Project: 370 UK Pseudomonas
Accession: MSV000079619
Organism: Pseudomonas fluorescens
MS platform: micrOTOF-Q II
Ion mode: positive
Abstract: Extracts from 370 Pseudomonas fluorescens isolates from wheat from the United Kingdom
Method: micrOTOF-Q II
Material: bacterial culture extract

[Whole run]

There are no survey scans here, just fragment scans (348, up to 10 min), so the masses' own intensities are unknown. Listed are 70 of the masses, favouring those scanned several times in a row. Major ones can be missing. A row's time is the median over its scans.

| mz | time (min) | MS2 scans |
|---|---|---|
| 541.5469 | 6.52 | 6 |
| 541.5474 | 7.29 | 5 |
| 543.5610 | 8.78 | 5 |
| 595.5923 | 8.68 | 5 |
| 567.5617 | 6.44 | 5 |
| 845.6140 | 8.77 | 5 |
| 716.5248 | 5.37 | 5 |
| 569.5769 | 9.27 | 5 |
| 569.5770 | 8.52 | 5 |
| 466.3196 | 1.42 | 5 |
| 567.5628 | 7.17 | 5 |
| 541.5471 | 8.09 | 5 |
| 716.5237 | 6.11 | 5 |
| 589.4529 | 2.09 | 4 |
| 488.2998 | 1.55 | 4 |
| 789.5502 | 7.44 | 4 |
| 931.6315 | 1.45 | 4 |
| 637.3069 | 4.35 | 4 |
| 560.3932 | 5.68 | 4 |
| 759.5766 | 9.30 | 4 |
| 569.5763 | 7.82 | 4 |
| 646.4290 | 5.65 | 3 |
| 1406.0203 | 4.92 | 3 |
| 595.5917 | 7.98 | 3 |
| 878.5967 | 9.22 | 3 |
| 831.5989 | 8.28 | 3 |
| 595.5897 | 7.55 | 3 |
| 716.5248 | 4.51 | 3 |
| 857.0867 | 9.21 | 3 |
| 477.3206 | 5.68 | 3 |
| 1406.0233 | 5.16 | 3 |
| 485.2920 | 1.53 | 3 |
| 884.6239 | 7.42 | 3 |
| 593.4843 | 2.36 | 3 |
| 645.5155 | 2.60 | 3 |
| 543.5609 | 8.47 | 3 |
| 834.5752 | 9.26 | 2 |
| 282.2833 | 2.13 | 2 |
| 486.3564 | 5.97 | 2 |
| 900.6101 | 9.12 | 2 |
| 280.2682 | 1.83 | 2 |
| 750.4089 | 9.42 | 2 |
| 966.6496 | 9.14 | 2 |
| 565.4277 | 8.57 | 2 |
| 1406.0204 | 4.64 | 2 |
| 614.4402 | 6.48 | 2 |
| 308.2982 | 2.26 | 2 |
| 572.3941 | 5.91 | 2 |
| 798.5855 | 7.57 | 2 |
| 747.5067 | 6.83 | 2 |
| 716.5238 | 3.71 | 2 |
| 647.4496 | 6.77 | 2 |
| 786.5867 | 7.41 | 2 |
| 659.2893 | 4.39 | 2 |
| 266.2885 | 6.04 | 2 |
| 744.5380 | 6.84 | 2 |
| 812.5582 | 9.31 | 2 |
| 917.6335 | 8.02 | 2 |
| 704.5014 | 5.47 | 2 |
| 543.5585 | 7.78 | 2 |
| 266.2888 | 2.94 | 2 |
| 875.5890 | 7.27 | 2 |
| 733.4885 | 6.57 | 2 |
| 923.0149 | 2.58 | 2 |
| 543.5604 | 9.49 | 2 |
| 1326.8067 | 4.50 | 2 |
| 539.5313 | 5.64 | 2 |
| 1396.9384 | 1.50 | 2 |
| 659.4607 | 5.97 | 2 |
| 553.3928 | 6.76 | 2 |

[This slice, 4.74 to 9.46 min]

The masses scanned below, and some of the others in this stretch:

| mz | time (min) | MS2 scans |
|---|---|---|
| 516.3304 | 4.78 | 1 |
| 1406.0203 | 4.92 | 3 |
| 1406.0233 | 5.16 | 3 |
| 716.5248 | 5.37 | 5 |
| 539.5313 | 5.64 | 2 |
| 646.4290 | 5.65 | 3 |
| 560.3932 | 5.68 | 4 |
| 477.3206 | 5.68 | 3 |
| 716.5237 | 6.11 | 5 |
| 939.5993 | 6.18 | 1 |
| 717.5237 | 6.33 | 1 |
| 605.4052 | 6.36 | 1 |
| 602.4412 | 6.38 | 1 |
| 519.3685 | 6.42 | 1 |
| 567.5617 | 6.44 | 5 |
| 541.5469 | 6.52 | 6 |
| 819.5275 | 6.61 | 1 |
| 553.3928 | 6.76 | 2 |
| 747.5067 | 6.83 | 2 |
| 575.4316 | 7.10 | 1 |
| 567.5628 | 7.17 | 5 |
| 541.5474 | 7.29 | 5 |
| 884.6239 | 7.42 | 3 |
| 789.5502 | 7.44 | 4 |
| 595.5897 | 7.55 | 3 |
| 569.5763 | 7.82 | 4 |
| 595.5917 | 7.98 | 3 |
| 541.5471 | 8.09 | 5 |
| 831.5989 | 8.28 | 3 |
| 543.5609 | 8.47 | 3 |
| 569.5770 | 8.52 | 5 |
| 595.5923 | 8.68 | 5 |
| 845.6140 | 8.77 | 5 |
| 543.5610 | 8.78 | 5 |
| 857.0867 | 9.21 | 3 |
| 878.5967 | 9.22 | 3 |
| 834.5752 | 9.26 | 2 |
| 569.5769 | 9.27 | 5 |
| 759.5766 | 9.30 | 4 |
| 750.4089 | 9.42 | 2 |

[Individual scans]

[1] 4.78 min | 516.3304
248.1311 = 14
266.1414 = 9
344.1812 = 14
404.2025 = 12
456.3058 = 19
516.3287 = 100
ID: Ion C28H47NNaO6+, likely [M+Na]+ of C28H47NO6; structure open. A better scan would help confirm this.

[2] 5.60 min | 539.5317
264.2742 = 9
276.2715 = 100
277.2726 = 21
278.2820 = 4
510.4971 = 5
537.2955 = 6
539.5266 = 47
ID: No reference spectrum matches. Ranked ion formulas (unconfirmed): C37H67N2+ 0.24.

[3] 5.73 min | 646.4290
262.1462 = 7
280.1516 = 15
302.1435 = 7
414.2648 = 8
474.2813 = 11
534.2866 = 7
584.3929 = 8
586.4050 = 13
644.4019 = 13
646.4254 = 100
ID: Ion C35H61NNaO8+, likely [M+Na]+ of C35H61NO8; structure open. A better scan would help confirm this.

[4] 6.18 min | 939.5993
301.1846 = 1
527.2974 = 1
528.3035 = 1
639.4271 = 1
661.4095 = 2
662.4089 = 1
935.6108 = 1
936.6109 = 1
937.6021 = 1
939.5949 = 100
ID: Tentatively CC(C)(C)c1cc(CCC(=O)OCC(CO)(COC(=O)CCc2cc(C(C)(C)C)c(O)c(C(C)(C)C)c2)COC(=O)CCc2cc(C(C)(C)C)c(O)c(C(C)(C)C)c2)cc(C(C)(C)C)c1O (C56H84O10, [M+Na]+).

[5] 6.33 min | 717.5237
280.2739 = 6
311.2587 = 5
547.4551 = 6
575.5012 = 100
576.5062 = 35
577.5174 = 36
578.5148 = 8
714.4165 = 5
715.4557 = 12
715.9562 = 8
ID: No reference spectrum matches. Ranked ion formulas (unconfirmed): C43H74O6P+ 0.10.

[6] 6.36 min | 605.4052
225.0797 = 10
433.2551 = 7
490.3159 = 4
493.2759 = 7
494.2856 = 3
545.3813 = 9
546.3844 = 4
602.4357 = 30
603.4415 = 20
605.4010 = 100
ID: Peaks explained: 493.2759 C25H42NaO8+, 433.2551 C23H38NaO6+. Ion formula probably C33H58NaO8+.

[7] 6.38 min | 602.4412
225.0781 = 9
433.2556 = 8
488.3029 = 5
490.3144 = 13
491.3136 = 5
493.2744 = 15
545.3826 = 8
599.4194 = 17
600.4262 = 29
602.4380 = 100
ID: Fragment formulas: 545.3826 C31H54NaO6+, 490.3144 C26H45NNaO6+, 433.2556 C23H38NaO6+. Ion formula probably C34H61NNaO6+.

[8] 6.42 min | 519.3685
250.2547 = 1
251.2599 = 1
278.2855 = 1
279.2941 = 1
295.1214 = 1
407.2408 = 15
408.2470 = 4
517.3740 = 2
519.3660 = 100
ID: Ion C29H52NaO6+, likely [M+Na]+ of C29H52O6; structure open.

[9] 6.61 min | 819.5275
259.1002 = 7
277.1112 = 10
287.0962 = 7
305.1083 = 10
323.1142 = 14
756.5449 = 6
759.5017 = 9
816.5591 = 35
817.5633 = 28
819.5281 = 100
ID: Ion formula probably C44H76NaO12+. A better scan would help confirm this.

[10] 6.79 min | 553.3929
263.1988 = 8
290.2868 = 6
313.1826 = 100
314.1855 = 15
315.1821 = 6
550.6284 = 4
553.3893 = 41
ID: Ion C30H58NaO5S+, likely [M+Na]+ of C30H58O5S; structure open.
Ranked candidates for C30H58O5S [M+Na]+:
  Didodecyl 3,3'-sulphinylbispropionate, CCCCCCCCCCCCOC(=O)CC[S+]([O-])CCC(=O)OCCCCCCCCCCCC (37%)
  something else (63%)

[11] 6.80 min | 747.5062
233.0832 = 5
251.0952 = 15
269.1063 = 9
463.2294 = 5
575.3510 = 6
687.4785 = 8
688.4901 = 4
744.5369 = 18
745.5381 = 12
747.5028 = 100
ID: Ion formula probably C41H72NaO10+.

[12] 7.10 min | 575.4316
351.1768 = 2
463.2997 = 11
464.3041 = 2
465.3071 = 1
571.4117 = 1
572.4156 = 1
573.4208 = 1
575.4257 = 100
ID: Ion C33H60NaO6+, likely [M+Na]+ of C33H60O6; structure open. A better scan would help confirm this.
Ranked candidates for C33H60O6 [M+Na]+:
  tris(2-ethylhexyl) cyclohexane-1,2,4-tricarboxylate, CCCCC(CC)COC(=O)C1CCC(C(=O)OCC(CC)CCCC)C(C(=O)OCC(CC)CCCC)C1 (19%)
  tris(2-ethylhexyl) cyclohexane-1,3,5-tricarboxylate, CCCCC(CC)COC(=O)C1CC(C(=O)OCC(CC)CCCC)CC(C(=O)OCC(CC)CCCC)C1 (6%)
  something else (75%)

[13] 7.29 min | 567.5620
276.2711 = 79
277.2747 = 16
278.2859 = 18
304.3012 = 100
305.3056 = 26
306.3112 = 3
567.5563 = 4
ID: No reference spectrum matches. Ranked ion formulas (unconfirmed): C39H71N2+ 0.59. Under C39H71N2+: fragment formulas: 304.3012 C21H38N+, 278.2859 C19H36N+, 276.2711 C19H34N+.

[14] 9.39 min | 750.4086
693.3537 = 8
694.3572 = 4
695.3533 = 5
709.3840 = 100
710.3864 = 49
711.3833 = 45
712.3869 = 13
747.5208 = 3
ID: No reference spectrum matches. Ranked ion formulas (unconfirmed): C39H60NO13+ 0.16.

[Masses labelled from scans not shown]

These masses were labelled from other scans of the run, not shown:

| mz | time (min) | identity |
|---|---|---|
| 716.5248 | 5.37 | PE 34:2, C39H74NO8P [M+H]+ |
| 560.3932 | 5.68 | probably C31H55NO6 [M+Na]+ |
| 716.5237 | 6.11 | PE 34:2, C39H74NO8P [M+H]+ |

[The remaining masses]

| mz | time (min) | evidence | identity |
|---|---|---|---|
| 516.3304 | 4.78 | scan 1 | probably C28H47NO6 [M+Na]+ |
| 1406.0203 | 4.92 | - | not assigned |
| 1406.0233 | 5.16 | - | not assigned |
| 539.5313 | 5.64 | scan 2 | not assigned |
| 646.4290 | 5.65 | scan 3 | probably C35H61NO8 [M+Na]+ |
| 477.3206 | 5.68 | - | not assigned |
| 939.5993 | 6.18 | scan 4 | tentatively CC(C)(C)c1cc(CCC(=O)OCC(CO)(COC(=O)CCc2cc(C(C)(C)C)c(O)c(C(C)(C)C)c2)COC(=O)CCc2cc(C(C)(C)C)c(O)c(C(C)(C)C)c2)cc(C(C)(C)C)c1O, C56H84O10 [M+Na]+, usually a lab contaminant |
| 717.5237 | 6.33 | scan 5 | not assigned |
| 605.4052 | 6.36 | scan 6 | tentatively C33H58NaO8+ |
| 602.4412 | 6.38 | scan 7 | tentatively C34H61NNaO6+ |
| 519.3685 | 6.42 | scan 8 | probably C29H52O6 [M+Na]+ |
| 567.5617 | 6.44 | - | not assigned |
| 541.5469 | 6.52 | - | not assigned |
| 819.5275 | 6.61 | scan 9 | tentatively C44H76NaO12+ |
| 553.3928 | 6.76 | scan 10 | probably C30H58O5S [M+Na]+ |
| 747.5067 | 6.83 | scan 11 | tentatively C41H72NaO10+ |
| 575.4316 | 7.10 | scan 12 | probably C33H60O6 [M+Na]+ |
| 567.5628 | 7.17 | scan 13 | not assigned |
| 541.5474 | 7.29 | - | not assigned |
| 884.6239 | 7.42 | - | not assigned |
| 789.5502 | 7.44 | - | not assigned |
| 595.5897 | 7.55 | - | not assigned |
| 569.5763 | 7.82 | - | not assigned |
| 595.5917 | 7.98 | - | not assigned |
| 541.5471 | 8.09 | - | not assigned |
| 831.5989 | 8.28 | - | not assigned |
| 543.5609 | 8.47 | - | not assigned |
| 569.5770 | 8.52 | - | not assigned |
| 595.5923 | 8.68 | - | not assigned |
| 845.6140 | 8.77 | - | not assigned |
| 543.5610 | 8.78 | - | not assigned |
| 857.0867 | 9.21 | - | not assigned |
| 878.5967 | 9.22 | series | probably an ethoxylated polymer, one of a series 44.026 Da apart in neutral mass |
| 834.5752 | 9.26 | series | probably an ethoxylated polymer, one of a series 44.026 Da apart in neutral mass |
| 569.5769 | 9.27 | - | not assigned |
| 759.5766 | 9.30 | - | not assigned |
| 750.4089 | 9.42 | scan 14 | not assigned |